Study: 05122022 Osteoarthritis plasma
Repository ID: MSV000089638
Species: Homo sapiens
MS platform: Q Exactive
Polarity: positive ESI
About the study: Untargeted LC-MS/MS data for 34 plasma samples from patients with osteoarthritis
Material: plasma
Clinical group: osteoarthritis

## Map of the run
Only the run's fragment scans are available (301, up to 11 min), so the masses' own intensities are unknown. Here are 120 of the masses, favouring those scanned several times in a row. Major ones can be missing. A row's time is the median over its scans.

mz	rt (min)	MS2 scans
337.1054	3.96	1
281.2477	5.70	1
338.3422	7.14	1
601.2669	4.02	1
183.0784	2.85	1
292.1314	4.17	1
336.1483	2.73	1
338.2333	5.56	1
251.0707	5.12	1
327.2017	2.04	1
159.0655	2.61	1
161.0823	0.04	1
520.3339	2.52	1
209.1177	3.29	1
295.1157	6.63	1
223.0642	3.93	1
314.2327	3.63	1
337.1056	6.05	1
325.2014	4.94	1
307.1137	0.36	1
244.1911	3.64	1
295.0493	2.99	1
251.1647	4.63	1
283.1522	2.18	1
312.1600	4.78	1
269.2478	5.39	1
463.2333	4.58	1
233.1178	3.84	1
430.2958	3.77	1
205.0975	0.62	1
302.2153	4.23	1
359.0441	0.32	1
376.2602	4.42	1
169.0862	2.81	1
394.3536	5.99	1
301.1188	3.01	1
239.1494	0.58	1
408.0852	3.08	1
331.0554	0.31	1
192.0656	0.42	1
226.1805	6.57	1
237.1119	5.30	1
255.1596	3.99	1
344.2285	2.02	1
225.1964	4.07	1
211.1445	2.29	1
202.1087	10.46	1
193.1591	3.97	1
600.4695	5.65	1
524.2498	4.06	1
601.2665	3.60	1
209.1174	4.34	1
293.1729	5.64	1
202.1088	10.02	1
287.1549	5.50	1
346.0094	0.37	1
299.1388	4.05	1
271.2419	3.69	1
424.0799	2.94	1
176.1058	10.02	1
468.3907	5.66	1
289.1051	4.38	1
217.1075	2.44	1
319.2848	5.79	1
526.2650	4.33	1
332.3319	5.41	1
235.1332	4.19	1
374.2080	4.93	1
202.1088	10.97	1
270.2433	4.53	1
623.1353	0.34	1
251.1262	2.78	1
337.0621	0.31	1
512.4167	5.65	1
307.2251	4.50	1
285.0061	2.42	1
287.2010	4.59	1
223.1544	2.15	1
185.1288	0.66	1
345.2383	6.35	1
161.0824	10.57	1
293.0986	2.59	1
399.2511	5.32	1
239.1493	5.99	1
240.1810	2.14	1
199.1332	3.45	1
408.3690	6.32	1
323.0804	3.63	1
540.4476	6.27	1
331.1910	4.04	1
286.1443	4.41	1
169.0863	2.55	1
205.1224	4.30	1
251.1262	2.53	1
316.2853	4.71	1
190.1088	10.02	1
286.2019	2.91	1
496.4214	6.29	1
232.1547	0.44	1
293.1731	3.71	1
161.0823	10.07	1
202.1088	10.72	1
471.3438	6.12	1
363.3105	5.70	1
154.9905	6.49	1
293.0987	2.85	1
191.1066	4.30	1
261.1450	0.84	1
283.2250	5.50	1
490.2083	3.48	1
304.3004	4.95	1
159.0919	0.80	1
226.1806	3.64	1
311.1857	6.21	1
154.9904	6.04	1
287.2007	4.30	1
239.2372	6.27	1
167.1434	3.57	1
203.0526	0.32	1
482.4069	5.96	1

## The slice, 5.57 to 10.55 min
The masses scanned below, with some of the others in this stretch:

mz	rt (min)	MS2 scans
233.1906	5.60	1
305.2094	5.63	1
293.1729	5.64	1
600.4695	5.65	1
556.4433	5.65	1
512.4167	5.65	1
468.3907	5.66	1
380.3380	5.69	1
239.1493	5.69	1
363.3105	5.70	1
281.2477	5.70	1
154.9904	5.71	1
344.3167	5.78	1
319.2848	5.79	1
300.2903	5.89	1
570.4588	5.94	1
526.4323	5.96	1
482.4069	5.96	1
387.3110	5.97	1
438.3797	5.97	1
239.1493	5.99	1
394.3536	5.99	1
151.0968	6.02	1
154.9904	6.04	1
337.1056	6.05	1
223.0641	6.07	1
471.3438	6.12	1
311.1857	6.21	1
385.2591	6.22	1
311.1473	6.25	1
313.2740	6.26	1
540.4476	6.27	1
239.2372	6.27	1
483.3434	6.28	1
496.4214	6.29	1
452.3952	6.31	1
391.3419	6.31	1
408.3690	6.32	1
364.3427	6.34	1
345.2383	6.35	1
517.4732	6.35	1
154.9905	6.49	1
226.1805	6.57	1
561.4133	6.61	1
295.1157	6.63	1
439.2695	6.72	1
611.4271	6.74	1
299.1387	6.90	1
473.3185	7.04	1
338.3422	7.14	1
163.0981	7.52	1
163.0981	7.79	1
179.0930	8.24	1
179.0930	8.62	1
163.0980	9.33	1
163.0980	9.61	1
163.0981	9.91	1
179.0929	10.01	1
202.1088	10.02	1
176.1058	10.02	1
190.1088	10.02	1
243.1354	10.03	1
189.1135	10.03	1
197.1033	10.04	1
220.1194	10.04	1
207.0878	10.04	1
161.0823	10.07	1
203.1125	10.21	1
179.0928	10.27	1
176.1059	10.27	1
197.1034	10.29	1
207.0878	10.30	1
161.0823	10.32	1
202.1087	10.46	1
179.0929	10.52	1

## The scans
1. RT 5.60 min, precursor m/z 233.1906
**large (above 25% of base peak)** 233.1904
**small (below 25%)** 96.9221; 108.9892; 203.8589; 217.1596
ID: Tentative composition C16H25O+.

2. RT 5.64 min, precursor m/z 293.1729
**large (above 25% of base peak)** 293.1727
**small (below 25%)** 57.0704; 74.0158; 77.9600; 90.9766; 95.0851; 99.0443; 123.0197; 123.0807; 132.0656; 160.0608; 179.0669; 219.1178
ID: Tentative composition C15H26NaO4+. This scan alone may not settle the call.

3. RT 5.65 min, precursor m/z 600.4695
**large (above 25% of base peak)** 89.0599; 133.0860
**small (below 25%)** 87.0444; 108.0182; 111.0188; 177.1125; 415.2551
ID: [M+NH4]+ of C30H62O10; probably Polidocanol, CCCCCCCCCCCCOCCOCCOCCOCCOCCOCCOCCOCCOCCO or a near isomer. Class: Organooxygen compounds.
Fragment ions: 415.2551 C18H39O10+; 177.1125 C8H17O4+; 133.0860 C6H13O3+; 89.0599 C4H9O2+; 87.0444 C4H7O2+

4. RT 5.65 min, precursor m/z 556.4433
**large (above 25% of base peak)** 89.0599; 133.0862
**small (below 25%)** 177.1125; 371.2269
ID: [M+NH4]+ of C28H58O9; probably Octaethylene glycol monododecyl ether, CCCCCCCCCCCCOCCOCCOCCOCCOCCOCCOCCOCCO or a near isomer.
Fragment ions: 371.2269 C16H35O9+; 177.1125 C8H17O4+; 133.0862 C6H13O3+; 89.0599 C4H9O2+

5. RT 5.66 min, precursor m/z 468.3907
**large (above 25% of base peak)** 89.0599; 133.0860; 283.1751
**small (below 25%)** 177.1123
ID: Likely formula C24H50O7 ([M+NH4]+, ion C24H54NO7+).
Ranked candidates for C24H50O7 [M+NH4]+: Hexaethylene glycol monododecyl ether, CCCCCCCCCCCCOCCOCCOCCOCCOCCOCCO 0.15; CCCCCCCCCCC(C)OCCOCCOCCOCCOCCOCCO (in silico) 0.05; CCCCCCCC(CCCC)OCCOCCOCCOCCOCCOCCO 0.04; something else 0.76
Fragment ions: 283.1751 C12H27O7+

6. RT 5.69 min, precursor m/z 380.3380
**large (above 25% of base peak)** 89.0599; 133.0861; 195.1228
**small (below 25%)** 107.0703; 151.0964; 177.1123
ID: [M+NH4]+ of C20H42O5; a weak lead is 3,6,9,12-Tetraoxatetracosan-1-ol, CCCCCCCCCCCCOCCOCCOCCOCCO or something close to it.
Fragment ions: 195.1228 C8H19O5+; 151.0964 C6H15O4+; 107.0703 C4H11O3+

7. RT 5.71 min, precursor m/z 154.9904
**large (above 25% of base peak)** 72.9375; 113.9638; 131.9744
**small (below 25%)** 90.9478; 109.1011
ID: Reads as inorganic or metal-containing ion.

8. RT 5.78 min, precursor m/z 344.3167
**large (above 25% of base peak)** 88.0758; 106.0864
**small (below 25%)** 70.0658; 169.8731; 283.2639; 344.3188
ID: [M+H]+ of C20H41NO3; probably N,N-bis(2-hydroxyethyl)hexadecanamide, CCCCCCCCCCCCCCCC(=O)N(CCO)CCO or a near isomer.
Fragment ions: 344.3188 C20H42NO3+ precursor; 283.2639 C18H35O2+ (loss of C2H7NO); 106.0864 C4H12NO2+; 88.0758 C4H10NO+; 70.0658 C4H8N+

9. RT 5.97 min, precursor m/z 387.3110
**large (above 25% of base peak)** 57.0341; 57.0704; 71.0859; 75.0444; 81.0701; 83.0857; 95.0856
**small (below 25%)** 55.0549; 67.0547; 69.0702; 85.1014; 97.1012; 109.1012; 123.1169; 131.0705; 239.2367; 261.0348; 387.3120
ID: Likely formula C22H42O5 ([M+H]+, ion C22H43O5+).
Fragment ions: 387.3120 C22H43O5+ precursor; 239.2367 C16H31O+; 131.0705 C6H11O3+; 123.1169 C9H15+; 109.1012 C8H13+; 97.1012 C7H13+; 95.0856 C7H11+; 85.1014 C6H13+; 83.0857 C6H11+; 81.0701 C6H9+; 75.0444 C3H7O2+; 71.0859 C5H11+; 69.0702 C5H9+; 67.0547 C5H7+; 57.0704 C4H9+; 57.0341 C3H5O+; 55.0549 C4H7+

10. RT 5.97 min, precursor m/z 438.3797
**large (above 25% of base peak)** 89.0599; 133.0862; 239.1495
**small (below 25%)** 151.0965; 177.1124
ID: Likely formula C23H48O6 ([M+NH4]+, ion C23H52NO6+).
Ranked candidates for C23H48O6 [M+NH4]+: 2-[2-[2-[2-(2-tridecoxyethoxy)ethoxy]ethoxy]ethoxy]ethanol, CCCCCCCCCCCCCOCCOCCOCCOCCOCCO 0.20; CCCCCCCCCCCC(C)OCCOCCOCCOCCOCCO (in silico) 0.11; something else 0.69
Fragment ions: 239.1495 C10H23O6+; 151.0965 C6H15O4+

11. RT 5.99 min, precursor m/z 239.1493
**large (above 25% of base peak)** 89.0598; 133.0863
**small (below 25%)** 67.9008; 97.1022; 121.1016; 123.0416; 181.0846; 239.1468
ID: [M+H]+ of C10H22O6, probably pentaethylene glycol, OCCOCCOCCOCCOCCO.
Ranked candidates for C10H22O6 [M+H]+: pentaethylene glycol, OCCOCCOCCOCCOCCO 0.86; something else 0.14
Fragment ions: 239.1468 C10H23O6+ precursor; 133.0863 C6H13O3+; 121.1016 C9H13+; 97.1022 C7H13+; 89.0598 C4H9O2+

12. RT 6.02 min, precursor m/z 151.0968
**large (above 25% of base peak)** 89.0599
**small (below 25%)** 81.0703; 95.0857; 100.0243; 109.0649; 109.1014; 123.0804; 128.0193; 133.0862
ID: [M+H]+ of C6H14O4, probably Triethylene glycol, OCCOCCOCCO.
Ranked candidates for C6H14O4 [M+H]+: Triethylene glycol, OCCOCCOCCO 0.75; something else 0.25
Fragment ions: 133.0862 C6H13O3+ (loss of H2O); 89.0599 C4H9O2+ (loss of C2H6O2)

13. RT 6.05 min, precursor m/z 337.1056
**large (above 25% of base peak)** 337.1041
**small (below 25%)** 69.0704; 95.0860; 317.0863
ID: Tentative composition C18H18NaO5+. This scan alone may not settle the call.
Fragment ions: 337.1041 C18H18NaO5+ precursor; 95.0860 C7H11+; 69.0704 C5H9+

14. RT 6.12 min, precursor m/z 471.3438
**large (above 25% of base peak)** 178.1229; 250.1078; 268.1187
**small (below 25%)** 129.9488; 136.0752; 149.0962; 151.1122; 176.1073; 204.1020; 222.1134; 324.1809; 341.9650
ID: Formula candidates: C25H47N2O6+, score 0.66. Assuming C25H47N2O6+: fragment formulas: 250.1078 C13H16NO4+, 222.1134 C12H16NO3+, 204.1020 C12H14NO2+, 178.1229 C11H16NO+, 176.1073 C11H14NO+, 151.1122 C10H15O+, 149.0962 C10H13O+, 136.0752 C8H10NO+. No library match.

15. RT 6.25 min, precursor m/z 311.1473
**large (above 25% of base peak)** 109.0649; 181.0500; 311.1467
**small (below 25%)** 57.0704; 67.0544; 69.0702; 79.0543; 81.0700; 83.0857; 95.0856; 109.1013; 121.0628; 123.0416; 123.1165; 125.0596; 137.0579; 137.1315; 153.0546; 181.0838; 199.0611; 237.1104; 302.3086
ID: Tentative composition C14H24NaO6+. The call may need more than this one scan.
Fragment ions: 311.1467 C14H24NaO6+ precursor; 237.1104 C11H18NaO4+ (loss of C3H6O2); 199.0611 C9H11O5+; 181.0838 C8H14NaO3+; 153.0546 C8H9O3+; 137.0579 C6H10NaO2+; 125.0596 C7H9O2+; 123.1165 C9H15+; 123.0416 C5H8NaO2+; 121.0628 C6H10NaO+; 109.1013 C8H13+; 109.0649 C7H9O+; 95.0856 C7H11+; 83.0857 C6H11+; 81.0700 C6H9+; 79.0543 C6H7+; 69.0702 C5H9+; 67.0544 C5H7+; 57.0704 C4H9+

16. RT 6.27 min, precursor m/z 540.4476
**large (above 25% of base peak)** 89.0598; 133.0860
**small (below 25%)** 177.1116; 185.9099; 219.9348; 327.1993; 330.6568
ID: [M+NH4]+ of C28H58O8; a weak lead is CCCCCCCCCCCCCCOCCOCCOCCOCCOCCOCCOCCO or something close to it.

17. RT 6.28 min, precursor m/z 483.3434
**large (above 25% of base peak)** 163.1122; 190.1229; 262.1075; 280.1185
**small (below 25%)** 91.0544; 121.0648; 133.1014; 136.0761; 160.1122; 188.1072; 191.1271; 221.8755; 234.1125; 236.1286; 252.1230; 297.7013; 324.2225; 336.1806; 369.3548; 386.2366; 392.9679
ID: Small ions: 163.1122 C11H15O+, 160.1122 C11H14N+, 136.0761 C8H10NO+, 133.1014 C10H13+, 121.0648 C8H9O+. Formula candidates: C26H47N2O6+, score 0.42. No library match.

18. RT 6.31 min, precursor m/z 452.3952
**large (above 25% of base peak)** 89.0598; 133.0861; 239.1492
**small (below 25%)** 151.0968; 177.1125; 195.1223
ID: [M+NH4]+ of C24H50O6; probably CCCCCCCCCCCCCCOCCOCCOCCOCCOCCO or a near isomer.
Fragment ions: 239.1492 C10H23O6+; 195.1223 C8H19O5+; 151.0968 C6H15O4+

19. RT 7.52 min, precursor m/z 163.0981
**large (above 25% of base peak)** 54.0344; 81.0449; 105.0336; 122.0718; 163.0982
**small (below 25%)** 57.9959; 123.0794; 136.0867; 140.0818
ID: Composition C8H11N4+; not identified further.
Fragment ions: 163.0982 C8H11N4+ precursor; 136.0867 C7H10N3+ (loss of HCN); 122.0718 C6H8N3+ (loss of C2H3N); 81.0449 C4H5N2+ (loss of C4H6N2); 54.0344 C3H4N+

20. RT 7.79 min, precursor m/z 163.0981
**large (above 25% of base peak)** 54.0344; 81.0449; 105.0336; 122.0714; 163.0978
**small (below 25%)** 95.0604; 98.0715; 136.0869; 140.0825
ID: Composition C8H11N4+; not identified further.
Fragment ions: 163.0978 C8H11N4+ precursor; 136.0869 C7H10N3+ (loss of HCN); 122.0714 C6H8N3+ (loss of C2H3N); 98.0715 C4H8N3+ (loss of C4H3N); 95.0604 C5H7N2+ (loss of C3H4N2); 81.0449 C4H5N2+ (loss of C4H6N2); 54.0344 C3H4N+

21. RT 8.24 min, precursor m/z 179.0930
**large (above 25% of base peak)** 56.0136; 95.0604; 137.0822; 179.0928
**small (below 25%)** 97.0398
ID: Composition C8H11N4O+; not identified further.
Fragment ions: 179.0928 C8H11N4O+ precursor; 137.0822 C6H9N4+ (loss of C2H2O); 97.0398 C4H5N2O+ (loss of C4H6N2); 95.0604 C5H7N2+ (loss of C3H4N2O); 56.0136 C2H2NO+

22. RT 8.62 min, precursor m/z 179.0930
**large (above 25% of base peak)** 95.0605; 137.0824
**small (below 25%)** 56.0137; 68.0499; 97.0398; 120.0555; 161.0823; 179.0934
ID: Composition C8H11N4O+; not identified further.
Fragment ions: 179.0934 C8H11N4O+ precursor; 161.0823 C8H9N4+ (loss of H2O); 137.0824 C6H9N4+ (loss of C2H2O); 120.0555 C6H6N3+ (loss of C2H5NO); 97.0398 C4H5N2O+ (loss of C4H6N2); 95.0605 C5H7N2+ (loss of C3H4N2O); 68.0499 C4H6N+; 56.0137 C2H2NO+

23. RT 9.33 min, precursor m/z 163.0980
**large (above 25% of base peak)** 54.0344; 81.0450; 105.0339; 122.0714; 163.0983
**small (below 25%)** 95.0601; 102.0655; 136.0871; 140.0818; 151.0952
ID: Composition C8H11N4+; not identified further.
Fragment ions: 163.0983 C8H11N4+ precursor; 136.0871 C7H10N3+ (loss of HCN); 122.0714 C6H8N3+ (loss of C2H3N); 95.0601 C5H7N2+ (loss of C3H4N2); 81.0450 C4H5N2+ (loss of C4H6N2); 54.0344 C3H4N+

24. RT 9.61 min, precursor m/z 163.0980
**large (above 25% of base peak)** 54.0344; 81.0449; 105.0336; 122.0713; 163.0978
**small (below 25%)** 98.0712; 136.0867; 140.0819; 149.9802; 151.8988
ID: Composition C8H11N4+; not identified further.
Fragment ions: 163.0978 C8H11N4+ precursor; 136.0867 C7H10N3+ (loss of HCN); 122.0713 C6H8N3+ (loss of C2H3N); 98.0712 C4H8N3+ (loss of C4H3N); 81.0449 C4H5N2+ (loss of C4H6N2); 54.0344 C3H4N+

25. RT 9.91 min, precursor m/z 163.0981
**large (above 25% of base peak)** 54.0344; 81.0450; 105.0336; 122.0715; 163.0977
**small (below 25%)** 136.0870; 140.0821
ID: Composition C8H11N4+; not identified further.
Fragment ions: 163.0977 C8H11N4+ precursor; 136.0870 C7H10N3+ (loss of HCN); 122.0715 C6H8N3+ (loss of C2H3N); 81.0450 C4H5N2+ (loss of C4H6N2); 54.0344 C3H4N+

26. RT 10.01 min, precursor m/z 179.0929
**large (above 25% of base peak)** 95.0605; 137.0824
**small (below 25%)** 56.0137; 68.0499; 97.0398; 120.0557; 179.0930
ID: Composition C8H11N4O+; not identified further.
Fragment ions: 179.0930 C8H11N4O+ precursor; 137.0824 C6H9N4+ (loss of C2H2O); 120.0557 C6H6N3+ (loss of C2H5NO); 97.0398 C4H5N2O+ (loss of C4H6N2); 95.0605 C5H7N2+ (loss of C3H4N2O); 68.0499 C4H6N+; 56.0137 C2H2NO+

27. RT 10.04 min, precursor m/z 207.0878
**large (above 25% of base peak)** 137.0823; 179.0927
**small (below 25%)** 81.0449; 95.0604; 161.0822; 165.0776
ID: Composition C9H11N4O2+; not identified further.
Fragment ions: 179.0927 C8H11N4O+ (loss of CO); 165.0776 C7H9N4O+ (loss of C2H2O); 161.0822 C8H9N4+ (loss of CH2O2); 137.0823 C6H9N4+ (loss of C3H2O2); 95.0604 C5H7N2+; 81.0449 C4H5N2+

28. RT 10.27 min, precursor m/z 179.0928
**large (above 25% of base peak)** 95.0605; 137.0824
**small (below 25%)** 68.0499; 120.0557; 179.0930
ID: Composition C8H11N4O+; not identified further.
Fragment ions: 179.0930 C8H11N4O+ precursor; 137.0824 C6H9N4+ (loss of C2H2O); 120.0557 C6H6N3+ (loss of C2H5NO); 95.0605 C5H7N2+ (loss of C3H4N2O); 68.0499 C4H6N+

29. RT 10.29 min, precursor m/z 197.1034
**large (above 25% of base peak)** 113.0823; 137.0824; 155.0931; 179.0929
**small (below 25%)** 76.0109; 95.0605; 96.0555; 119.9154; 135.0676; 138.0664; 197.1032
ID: Likely formula C8H12N4O2 ([M+H]+, ion C8H13N4O2+).
Fragment ions: 197.1032 C8H13N4O2+ precursor; 179.0929 C8H11N4O+ (loss of H2O); 155.0931 C6H11N4O+ (loss of C2H2O); 138.0664 C6H8N3O+ (loss of C2H5NO); 137.0824 C6H9N4+ (loss of C2H4O2); 135.0676 C6H7N4+ (loss of C2H6O2); 113.0823 C4H9N4+ (loss of C4H4O2); 96.0555 C4H6N3+; 95.0605 C5H7N2+

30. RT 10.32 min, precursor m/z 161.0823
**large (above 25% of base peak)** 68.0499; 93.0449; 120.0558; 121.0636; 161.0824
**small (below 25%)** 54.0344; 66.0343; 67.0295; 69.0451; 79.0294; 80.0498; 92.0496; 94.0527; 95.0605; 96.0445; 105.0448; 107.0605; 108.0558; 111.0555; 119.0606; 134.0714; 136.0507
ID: Composition C8H9N4+; not identified further.
Fragment ions: 161.0824 C8H9N4+ precursor; 134.0714 C7H8N3+ (loss of HCN); 121.0636 C6H7N3+•; 120.0558 C6H6N3+ (loss of C2H3N); 119.0606 C7H7N2+ (loss of CH2N2); 108.0558 C5H6N3+ (loss of C3H3N); 107.0605 C6H7N2+ (loss of C2H2N2); 105.0448 C6H5N2+ (loss of C2H4N2); 95.0605 C5H7N2+ (loss of C3H2N2); 93.0449 C5H5N2+ (loss of C3H4N2); 92.0496 C6H6N+ (loss of C2H3N3); 80.0498 C5H6N+ (loss of C3H3N3); 79.0294 C4H3N2+ (loss of C4H6N2); 69.0451 C3H5N2+ (loss of C5H4N2); 68.0499 C4H6N+ (loss of C4H3N3); 67.0295 C3H3N2+ (loss of C5H6N2); 66.0343 C4H4N+ (loss of C4H5N3); 54.0344 C3H4N+

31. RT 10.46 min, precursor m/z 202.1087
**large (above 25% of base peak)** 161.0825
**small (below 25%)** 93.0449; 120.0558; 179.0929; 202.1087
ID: Composition C10H12N5+; not identified further.
Fragment ions: 202.1087 C10H12N5+ precursor; 161.0825 C8H9N4+ (loss of C2H3N); 120.0558 C6H6N3+ (loss of C4H6N2); 93.0449 C5H5N2+

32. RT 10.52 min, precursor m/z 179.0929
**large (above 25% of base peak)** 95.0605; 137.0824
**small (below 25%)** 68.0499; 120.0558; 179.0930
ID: Composition C8H11N4O+; not identified further.
Fragment ions: 179.0930 C8H11N4O+ precursor; 137.0824 C6H9N4+ (loss of C2H2O); 120.0558 C6H6N3+ (loss of C2H5NO); 95.0605 C5H7N2+ (loss of C3H4N2O); 68.0499 C4H6N+

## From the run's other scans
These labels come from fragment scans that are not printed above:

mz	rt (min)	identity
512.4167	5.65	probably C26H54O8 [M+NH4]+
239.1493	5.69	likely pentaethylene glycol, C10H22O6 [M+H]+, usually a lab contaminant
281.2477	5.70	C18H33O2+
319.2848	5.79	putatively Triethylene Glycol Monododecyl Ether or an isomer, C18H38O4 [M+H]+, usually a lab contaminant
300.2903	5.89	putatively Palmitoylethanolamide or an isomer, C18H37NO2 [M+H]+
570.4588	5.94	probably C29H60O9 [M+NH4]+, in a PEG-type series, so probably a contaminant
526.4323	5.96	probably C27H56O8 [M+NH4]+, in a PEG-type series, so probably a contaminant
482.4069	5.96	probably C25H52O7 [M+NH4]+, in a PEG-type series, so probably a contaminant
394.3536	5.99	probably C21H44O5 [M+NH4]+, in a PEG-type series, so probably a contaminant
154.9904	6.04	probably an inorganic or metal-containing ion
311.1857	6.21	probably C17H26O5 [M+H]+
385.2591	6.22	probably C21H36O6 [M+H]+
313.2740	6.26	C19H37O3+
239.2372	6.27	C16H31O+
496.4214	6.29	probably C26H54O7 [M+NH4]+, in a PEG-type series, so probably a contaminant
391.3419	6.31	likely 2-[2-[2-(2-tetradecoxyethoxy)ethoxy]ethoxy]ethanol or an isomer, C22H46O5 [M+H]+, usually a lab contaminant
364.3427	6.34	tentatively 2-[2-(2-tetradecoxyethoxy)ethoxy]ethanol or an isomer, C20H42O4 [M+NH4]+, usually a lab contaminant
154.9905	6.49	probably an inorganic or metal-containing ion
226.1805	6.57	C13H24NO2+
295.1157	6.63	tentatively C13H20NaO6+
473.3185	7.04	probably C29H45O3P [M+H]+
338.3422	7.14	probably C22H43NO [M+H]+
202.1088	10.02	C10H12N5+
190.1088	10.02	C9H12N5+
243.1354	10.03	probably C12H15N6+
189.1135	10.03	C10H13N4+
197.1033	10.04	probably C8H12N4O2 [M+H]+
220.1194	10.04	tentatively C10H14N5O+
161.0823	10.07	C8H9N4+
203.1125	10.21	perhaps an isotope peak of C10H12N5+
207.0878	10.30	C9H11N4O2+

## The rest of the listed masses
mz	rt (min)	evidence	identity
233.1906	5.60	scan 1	tentatively C16H25O+
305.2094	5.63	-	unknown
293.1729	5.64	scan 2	tentatively C15H26NaO4+
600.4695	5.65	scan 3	likely Polidocanol or an isomer, C30H62O10 [M+NH4]+, usually a lab contaminant
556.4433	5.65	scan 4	likely Octaethylene glycol monododecyl ether or an isomer, C28H58O9 [M+NH4]+, usually a lab contaminant
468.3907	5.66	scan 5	probably C24H50O7 [M+NH4]+
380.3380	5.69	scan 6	tentatively 3,6,9,12-Tetraoxatetracosan-1-ol or an isomer, C20H42O5 [M+NH4]+, usually a lab contaminant
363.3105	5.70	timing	probably [M+H]+ of the molecule that gives 380.3380 (tentatively 3,6,9,12-Tetraoxatetracosan-1-ol or an isomer), usually a lab contaminant
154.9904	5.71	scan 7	probably an inorganic or metal-containing ion
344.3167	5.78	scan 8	likely N,N-bis(2-hydroxyethyl)hexadecanamide or an isomer, C20H41NO3 [M+H]+, usually a lab contaminant
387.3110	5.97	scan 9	probably C22H42O5 [M+H]+
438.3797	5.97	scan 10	probably C23H48O6 [M+NH4]+, in a PEG-type series, so probably a contaminant
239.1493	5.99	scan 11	likely pentaethylene glycol, C10H22O6 [M+H]+, usually a lab contaminant
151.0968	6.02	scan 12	likely Triethylene glycol, C6H14O4 [M+H]+, usually a lab contaminant
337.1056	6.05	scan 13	tentatively C18H18NaO5+
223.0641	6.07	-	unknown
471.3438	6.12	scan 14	unknown
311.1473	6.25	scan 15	tentatively C14H24NaO6+
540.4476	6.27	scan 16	tentatively CCCCCCCCCCCCCCOCCOCCOCCOCCOCCOCCOCCO or an isomer, C28H58O8 [M+NH4]+, usually a lab contaminant
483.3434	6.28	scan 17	unknown
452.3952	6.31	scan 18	likely CCCCCCCCCCCCCCOCCOCCOCCOCCOCCO or an isomer, C24H50O6 [M+NH4]+, usually a lab contaminant
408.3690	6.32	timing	probably [M+NH4]+ of the molecule that gives 391.3419 (C22H46O5), usually a lab contaminant
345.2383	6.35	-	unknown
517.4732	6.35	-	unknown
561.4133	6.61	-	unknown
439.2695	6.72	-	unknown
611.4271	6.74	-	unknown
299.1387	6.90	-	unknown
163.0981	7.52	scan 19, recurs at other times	C8H11N4+ (perhaps background, or a peak's tail)
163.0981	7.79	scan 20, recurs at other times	C8H11N4+ (perhaps background, or a peak's tail)
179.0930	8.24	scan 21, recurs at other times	C8H11N4O+ (perhaps background, or a peak's tail)
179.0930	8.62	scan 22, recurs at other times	C8H11N4O+ (perhaps background, or a peak's tail)
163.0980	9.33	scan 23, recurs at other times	C8H11N4+ (perhaps background, or a peak's tail)
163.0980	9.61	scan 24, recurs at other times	C8H11N4+ (perhaps background, or a peak's tail)
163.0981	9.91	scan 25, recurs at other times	C8H11N4+ (perhaps background, or a peak's tail)
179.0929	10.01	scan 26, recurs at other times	C8H11N4O+ (perhaps background, or a peak's tail)
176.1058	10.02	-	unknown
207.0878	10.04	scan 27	C9H11N4O2+
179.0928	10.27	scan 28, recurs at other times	C8H11N4O+ (perhaps background, or a peak's tail)
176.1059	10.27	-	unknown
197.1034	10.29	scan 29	probably C8H12N4O2 [M+H]+
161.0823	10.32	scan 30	C8H9N4+
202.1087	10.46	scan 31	C10H12N5+
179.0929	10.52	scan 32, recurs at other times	C8H11N4O+ (perhaps background, or a peak's tail)

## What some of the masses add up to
- At 5.69 min, 2 masses probably come from one molecule, tentatively 3,6,9,12-Tetraoxatetracosan-1-ol or an isomer (C20H42O5), usually a lab contaminant: 380.3380 [M+NH4]+ and 363.3105 [M+H]+.
- At 6.31 min, 2 masses probably come from one molecule, likely 2-[2-[2-(2-tetradecoxyethoxy)ethoxy]ethoxy]ethanol or an isomer (C22H46O5), usually a lab contaminant: 391.3419 [M+H]+ and 408.3690 [M+NH4]+.